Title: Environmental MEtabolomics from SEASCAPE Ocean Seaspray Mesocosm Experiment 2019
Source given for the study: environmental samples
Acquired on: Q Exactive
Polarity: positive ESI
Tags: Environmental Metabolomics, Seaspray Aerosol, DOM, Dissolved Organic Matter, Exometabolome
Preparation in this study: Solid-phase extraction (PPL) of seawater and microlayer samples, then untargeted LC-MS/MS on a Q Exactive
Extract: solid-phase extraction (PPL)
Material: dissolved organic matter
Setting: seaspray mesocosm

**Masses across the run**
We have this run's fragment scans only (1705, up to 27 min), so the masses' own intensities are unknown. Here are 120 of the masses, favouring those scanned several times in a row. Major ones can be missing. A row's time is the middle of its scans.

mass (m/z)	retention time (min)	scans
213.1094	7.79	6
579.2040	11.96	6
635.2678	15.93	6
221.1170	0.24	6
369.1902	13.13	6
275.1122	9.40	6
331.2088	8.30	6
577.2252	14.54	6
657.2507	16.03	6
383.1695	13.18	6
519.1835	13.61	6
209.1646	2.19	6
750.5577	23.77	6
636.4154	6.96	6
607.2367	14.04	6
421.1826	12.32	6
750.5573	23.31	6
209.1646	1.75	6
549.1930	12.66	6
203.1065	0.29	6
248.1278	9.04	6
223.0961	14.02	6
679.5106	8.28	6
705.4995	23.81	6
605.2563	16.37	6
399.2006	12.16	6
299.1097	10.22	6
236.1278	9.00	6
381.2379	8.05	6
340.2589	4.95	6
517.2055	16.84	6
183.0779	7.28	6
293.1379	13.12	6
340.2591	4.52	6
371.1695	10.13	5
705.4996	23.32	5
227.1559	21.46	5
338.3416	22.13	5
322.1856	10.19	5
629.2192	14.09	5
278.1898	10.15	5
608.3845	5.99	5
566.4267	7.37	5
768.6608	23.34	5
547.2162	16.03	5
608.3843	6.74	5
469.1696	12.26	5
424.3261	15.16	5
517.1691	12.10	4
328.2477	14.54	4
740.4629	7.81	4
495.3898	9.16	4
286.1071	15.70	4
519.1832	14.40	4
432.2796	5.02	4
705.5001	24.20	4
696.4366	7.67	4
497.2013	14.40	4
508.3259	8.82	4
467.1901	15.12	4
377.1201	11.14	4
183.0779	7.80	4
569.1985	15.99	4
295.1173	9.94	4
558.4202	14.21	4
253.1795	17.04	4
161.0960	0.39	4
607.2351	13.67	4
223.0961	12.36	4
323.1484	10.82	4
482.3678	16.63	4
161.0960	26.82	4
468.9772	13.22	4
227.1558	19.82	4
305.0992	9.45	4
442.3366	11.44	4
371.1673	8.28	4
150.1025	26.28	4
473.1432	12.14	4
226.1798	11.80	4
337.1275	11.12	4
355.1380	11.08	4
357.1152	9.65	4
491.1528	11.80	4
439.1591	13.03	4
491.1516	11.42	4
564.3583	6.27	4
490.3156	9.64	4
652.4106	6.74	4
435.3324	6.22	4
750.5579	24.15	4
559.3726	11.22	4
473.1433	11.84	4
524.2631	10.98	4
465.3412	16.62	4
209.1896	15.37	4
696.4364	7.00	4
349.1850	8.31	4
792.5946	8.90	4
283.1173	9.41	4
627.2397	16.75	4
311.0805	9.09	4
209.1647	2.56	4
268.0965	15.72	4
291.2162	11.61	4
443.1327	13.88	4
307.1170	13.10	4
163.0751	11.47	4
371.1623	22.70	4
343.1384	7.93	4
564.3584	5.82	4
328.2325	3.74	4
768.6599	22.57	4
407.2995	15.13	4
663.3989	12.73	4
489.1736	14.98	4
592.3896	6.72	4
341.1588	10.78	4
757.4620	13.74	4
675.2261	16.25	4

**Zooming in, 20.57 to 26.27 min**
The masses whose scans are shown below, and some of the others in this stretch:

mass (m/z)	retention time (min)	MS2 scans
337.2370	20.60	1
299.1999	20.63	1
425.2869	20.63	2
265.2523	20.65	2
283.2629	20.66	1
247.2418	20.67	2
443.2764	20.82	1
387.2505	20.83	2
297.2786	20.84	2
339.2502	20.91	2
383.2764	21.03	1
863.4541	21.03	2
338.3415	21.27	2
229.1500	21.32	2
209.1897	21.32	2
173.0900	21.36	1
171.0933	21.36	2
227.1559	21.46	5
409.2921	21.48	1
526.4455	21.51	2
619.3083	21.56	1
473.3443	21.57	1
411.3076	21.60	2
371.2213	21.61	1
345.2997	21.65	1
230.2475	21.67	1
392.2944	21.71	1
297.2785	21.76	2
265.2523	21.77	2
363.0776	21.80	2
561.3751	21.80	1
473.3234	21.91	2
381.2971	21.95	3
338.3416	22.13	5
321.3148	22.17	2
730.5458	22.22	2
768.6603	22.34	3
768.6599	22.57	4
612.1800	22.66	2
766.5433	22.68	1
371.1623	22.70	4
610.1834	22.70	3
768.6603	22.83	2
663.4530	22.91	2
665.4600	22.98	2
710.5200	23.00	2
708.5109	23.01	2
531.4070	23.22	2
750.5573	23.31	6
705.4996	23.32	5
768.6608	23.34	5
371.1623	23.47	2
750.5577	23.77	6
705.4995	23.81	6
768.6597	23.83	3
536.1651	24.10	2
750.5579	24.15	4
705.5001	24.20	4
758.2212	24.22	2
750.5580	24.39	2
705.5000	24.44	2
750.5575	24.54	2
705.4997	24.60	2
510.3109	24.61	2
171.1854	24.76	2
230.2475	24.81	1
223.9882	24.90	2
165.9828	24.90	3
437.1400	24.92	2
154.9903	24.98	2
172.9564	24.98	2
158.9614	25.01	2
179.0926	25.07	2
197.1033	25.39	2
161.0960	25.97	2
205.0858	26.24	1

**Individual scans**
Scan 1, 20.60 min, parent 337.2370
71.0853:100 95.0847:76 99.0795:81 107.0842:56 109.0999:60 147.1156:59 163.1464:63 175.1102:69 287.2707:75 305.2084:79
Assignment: Composition C20H33O4+; not identified further.

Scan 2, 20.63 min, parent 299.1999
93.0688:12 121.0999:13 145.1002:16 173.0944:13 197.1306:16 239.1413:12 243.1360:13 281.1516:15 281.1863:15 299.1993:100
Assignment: Tentative composition C20H27O2+.

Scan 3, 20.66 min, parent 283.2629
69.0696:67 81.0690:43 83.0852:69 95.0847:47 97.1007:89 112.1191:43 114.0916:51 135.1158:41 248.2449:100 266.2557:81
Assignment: C18H35O2+; most likely C18H34O2 as [M+H]+. No structure assigned.

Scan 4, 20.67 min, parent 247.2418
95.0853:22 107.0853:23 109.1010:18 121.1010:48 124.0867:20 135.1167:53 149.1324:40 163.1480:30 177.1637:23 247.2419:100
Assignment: Composition C18H31+; not identified further. Possibly formed in the source. (p = 1.00).
Peak assignments: m/z 95.0853 C7H11+; m/z 107.0853 C8H11+; m/z 109.1010 C8H13+; m/z 121.1010 C9H13+; m/z 135.1167 C10H15+; m/z 149.1324 C11H17+ (C7H14 lost); m/z 163.1480 C12H19+ (C6H12 lost); m/z 177.1637 C13H21+ (C5H10 lost); m/z 247.2419 C18H31+ precursor

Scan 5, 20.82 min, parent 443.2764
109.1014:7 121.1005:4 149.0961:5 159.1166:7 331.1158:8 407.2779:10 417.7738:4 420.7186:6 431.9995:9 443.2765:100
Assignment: Composition C25H40NaO5+; not identified further. This scan alone may not settle the call.

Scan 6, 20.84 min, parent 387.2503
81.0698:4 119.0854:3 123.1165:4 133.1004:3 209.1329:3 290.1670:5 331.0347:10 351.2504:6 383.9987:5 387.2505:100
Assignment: Tentative composition C22H36NaO4+.

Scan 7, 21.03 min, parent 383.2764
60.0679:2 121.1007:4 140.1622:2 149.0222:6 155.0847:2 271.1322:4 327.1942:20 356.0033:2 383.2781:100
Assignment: By mass alone: 155.0847 C12H11+, 121.1007 C9H13+.

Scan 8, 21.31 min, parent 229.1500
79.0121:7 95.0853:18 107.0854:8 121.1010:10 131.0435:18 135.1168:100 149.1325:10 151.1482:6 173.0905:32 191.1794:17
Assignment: By mass alone: 151.1482 C11H19+.

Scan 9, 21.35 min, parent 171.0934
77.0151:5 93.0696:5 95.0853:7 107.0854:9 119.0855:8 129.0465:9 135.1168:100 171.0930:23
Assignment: Composition C10H16Cl+; not identified further. (p = 0.99).
Candidates for C10H15Cl [M+H]+, with the chance of each: 2-chloro-1-methyl-4-prop-1-en-2-ylcyclohexene, C=C(C)C1CCC(C)=C(Cl)C1 0.09; 7-(chloromethyl)-1,7-dimethylbicyclo[2.2.1]hept-2-ene, CC12C=CC(CC1)C2(C)CCl 0.07; something else 0.84
Peak assignments: m/z 77.0151 C3H6Cl+ (C7H10 lost); m/z 93.0696 C7H9+ (C3H7Cl lost); m/z 95.0853 C7H11+ (C3H5Cl lost); m/z 107.0854 C8H11+ (C2H5Cl lost); m/z 129.0465 C7H10Cl+ (C3H6 lost); m/z 135.1168 C10H15+ (HCl lost); m/z 171.0930 C10H16Cl+ precursor

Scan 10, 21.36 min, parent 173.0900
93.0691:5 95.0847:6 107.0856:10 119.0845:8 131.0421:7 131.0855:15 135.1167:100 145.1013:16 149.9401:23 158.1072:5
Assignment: Not annotated.

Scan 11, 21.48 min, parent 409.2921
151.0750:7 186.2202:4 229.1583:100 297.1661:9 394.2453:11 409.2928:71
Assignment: Unknown.

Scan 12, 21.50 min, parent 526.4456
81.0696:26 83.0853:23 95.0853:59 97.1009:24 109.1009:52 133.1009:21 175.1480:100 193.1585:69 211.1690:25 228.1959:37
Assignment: Formula only (level 4): ion C31H60NO5+; adduct uncertain.
Peak assignments: m/z 81.0696 C6H9+; m/z 83.0853 C6H11+; m/z 95.0853 C7H11+; m/z 97.1009 C7H13+; m/z 109.1009 C8H13+; m/z 133.1009 C10H13+; m/z 175.1480 C13H19+; m/z 193.1585 C13H21O+; m/z 211.1690 C13H23O2+; m/z 228.1959 C13H26NO2+

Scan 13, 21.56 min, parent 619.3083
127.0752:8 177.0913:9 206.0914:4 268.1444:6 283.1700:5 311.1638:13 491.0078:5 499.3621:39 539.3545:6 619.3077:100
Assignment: By mass alone: 127.0752 C7H11O2+.

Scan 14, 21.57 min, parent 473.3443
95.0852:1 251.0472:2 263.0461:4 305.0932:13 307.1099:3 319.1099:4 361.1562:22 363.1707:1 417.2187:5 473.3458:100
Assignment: Composition C24H50NaO7+; not identified further. This ion alone may not settle the call.

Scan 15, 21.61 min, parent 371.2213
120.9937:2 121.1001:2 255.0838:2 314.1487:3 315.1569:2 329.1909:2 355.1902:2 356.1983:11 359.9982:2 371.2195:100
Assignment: Tentative composition C23H31O4+.

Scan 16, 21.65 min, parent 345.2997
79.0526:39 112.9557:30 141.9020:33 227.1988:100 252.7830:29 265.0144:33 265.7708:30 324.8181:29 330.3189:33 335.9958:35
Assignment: Composition C20H41O4+; not identified further. This scan alone may not settle the call.

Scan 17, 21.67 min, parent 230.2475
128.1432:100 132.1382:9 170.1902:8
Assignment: Composition C14H32NO+; not identified further. (p = 0.99).
Peak assignments: m/z 128.1432 C8H18N+; m/z 132.1382 C7H18NO+ (C7H14 lost); m/z 170.1902 C11H24N+ (C3H8O lost)

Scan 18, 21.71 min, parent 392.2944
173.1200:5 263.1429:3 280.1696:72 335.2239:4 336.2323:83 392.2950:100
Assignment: C27H38NO+; most likely C27H37NO as [M+H]+. No structure assigned. (p = 0.81).
Peak assignments: m/z 263.1429 C19H19O+; m/z 280.1696 C19H22NO+; m/z 336.2323 C23H30NO+ (C4H8 lost); m/z 392.2950 C27H38NO+ precursor

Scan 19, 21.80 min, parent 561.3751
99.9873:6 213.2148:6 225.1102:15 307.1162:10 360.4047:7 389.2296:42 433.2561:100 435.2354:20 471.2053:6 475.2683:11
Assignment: Tentative composition C28H58KO8+. This ion alone may not settle the call. (p = 0.72).
Peak assignments: m/z 389.2296 C18H38KO6+; m/z 433.2561 C20H42KO7+; m/z 435.2354 C19H40KO8+

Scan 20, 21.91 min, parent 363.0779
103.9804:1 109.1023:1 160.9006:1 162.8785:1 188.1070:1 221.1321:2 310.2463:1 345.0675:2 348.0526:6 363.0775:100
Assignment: Losses from the precursor: H2O to 345.0675.

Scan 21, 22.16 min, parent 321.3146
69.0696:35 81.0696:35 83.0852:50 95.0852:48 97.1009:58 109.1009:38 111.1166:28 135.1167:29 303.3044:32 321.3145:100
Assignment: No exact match. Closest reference: FA 18:1 ([M+H-H2O]+ 265.2526), shifted by +56.0626 (+C4H8). Ion formula C22H41O+. Probably C4H8 more (longer chain); the site is not known.
Peak assignments: m/z 69.0696 C5H9+; m/z 81.0696 C6H9+; m/z 83.0852 C6H11+; m/z 95.0852 C7H11+; m/z 97.1009 C7H13+; m/z 109.1009 C8H13+; m/z 111.1166 C8H15+; m/z 135.1167 C10H15+; m/z 303.3044 C22H39+ (H2O lost); m/z 321.3145 C22H41O+ precursor

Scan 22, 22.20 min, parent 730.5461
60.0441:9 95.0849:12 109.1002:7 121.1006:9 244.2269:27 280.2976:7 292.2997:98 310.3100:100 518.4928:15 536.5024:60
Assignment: Tentatively CCCCCCC=CCCCCCCCCCC(O)C(COC1OC(C(=O)O)C(O)C(O)C1O)NC(=O)C(O)CCCCCCCCCCCC or a related isomer (C40H75NO10, [M+H]+). (p = 0.66). Likely class: Sphingolipids.
Peak assignments: m/z 60.0441 C2H6NO+; m/z 95.0849 C7H11+; m/z 109.1002 C8H13+; m/z 121.1006 C9H13+; m/z 244.2269 C14H30NO2+; m/z 292.2997 C20H38N+; m/z 310.3100 C20H40NO+; m/z 518.4928 C34H64NO2+; m/z 536.5024 C34H66NO3+

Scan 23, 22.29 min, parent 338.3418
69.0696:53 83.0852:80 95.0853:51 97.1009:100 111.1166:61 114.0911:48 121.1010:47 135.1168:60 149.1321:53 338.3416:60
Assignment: Lipid FA 22:1 amide (C22H43NO, [M+H]+), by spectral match. Belongs to fatty acid amide.
Peak assignments: m/z 69.0696 C5H9+; m/z 83.0852 C6H11+; m/z 95.0853 C7H11+; m/z 97.1009 C7H13+; m/z 111.1166 C8H15+; m/z 114.0911 C6H12NO+; m/z 121.1010 C9H13+; m/z 135.1168 C10H15+; m/z 149.1321 C11H17+; m/z 338.3416 C22H44NO+ precursor

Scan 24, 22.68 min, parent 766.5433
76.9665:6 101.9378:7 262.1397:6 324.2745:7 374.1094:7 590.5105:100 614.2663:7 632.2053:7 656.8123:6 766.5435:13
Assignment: Tentative composition C41H77NNaO10+. (p = 0.59).
Peak assignments: m/z 590.5105 C35H69NNaO4+; m/z 766.5435 C41H77NNaO10+ precursor

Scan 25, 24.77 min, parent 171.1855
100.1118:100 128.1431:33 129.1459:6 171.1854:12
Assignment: Composition C10H23N2+; not identified further. (p = 1.00).
Peak assignments: m/z 100.1118 C6H14N+ (C4H9N lost); m/z 128.1431 C8H18N+ (C2H5N lost); m/z 171.1854 C10H23N2+ precursor

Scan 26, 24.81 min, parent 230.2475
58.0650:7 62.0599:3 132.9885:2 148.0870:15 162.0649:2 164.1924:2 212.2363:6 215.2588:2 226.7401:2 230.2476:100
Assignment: C14H32NO+; most likely C14H31NO as [M+H]+. No structure assigned.

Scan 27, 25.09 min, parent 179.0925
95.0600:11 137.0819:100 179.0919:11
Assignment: Composition C8H11N4O+; not identified further. (p = 1.00).
Peak assignments: m/z 95.0600 C5H7N2+ (C3H4N2O lost); m/z 137.0819 C6H9N4+ (C2H2O lost); m/z 179.0919 C8H11N4O+ precursor

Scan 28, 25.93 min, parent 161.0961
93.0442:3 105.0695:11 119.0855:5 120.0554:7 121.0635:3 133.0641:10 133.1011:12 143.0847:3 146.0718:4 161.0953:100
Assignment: Composition C11H13O+; not identified further. (p = 1.00).
Peak assignments: m/z 105.0695 C8H9+ (C3H4O lost); m/z 119.0855 C9H11+ (C2H2O lost); m/z 133.0641 C9H9O+ (C2H4 lost); m/z 133.1011 C10H13+ (CO lost); m/z 143.0847 C11H11+ (H2O lost); m/z 146.0718 C10H10O+•; m/z 161.0953 C11H13O+ precursor

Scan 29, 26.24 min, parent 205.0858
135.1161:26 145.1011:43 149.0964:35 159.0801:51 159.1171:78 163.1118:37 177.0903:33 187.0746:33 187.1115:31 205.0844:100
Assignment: Tentative composition C12H13O3+.

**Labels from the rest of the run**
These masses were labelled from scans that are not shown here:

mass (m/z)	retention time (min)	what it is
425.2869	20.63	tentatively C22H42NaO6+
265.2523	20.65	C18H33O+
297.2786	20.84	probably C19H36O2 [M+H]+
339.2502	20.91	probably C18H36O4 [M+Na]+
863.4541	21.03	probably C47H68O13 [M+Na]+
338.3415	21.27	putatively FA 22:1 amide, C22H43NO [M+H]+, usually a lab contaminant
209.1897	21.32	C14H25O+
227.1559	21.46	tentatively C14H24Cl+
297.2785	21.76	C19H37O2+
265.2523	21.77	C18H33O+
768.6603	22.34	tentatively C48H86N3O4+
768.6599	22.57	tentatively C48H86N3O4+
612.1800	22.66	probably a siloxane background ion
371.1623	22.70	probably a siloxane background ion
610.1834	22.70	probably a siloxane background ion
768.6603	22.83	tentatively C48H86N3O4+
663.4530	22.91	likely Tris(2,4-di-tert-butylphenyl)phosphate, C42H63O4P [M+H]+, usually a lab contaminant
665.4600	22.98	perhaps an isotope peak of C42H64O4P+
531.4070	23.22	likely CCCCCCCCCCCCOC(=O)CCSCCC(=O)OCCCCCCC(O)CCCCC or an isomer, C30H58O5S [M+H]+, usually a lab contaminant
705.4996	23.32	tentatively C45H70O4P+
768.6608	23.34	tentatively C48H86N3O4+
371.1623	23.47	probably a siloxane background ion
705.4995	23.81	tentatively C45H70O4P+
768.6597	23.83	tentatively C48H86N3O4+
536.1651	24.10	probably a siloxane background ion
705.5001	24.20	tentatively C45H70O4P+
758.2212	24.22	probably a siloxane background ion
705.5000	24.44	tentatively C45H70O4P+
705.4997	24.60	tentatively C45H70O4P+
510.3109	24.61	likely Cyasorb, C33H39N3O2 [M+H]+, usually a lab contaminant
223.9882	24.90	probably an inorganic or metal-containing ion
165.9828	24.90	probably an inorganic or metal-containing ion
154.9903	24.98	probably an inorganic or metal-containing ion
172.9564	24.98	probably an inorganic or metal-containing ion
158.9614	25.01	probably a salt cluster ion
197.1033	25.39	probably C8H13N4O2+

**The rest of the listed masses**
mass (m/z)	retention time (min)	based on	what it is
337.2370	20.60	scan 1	probably C20H33O4+
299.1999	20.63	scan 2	tentatively C20H27O2+
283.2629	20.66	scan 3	probably C18H34O2 [M+H]+
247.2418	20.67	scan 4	C18H31+
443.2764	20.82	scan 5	probably C25H40NaO5+
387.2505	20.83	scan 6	tentatively C22H36NaO4+
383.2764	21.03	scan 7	unlabelled
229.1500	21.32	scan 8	unlabelled
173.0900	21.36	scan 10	unlabelled
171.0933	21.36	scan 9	C10H16Cl+
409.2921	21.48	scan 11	unlabelled
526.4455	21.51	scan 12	C31H60NO5+
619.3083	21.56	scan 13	unlabelled
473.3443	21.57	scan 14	probably C24H50NaO7+
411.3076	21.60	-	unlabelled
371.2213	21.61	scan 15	tentatively C23H31O4+
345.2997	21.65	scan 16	probably C20H41O4+
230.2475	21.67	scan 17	C14H32NO+
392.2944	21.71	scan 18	probably C27H37NO [M+H]+
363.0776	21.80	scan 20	unlabelled
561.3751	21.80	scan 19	tentatively C28H58KO8+
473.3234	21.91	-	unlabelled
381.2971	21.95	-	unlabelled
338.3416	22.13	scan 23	putatively FA 22:1 amide, C22H43NO [M+H]+, usually a lab contaminant
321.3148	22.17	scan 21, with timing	probably [M+H-NH3]+ of the molecule that gives 338.3416 (putatively FA 22:1 amide), usually a lab contaminant
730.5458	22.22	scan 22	tentatively CCCCCCC=CCCCCCCCCCC(O)C(COC1OC(C(=O)O)C(O)C(O)C1O)NC(=O)C(O)CCCCCCCCCCCC or an isomer, C40H75NO10 [M+H]+
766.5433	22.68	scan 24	tentatively C41H77NNaO10+
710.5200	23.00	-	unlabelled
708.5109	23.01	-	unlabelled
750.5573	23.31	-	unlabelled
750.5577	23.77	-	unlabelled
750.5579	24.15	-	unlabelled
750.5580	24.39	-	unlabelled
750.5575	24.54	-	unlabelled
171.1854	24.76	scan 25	C10H23N2+
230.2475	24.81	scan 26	probably C14H31NO [M+H]+
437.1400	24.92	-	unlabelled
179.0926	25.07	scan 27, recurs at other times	C8H11N4O+ (perhaps background, or a peak's tail)
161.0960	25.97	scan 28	C11H13O+
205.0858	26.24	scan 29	tentatively C12H13O3+

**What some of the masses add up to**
- At 22.13 min, 2 masses probably come from one molecule, putatively FA 22:1 amide (C22H43NO), usually a lab contaminant: 338.3416 [M+H]+ and 321.3148 [M+H-NH3]+.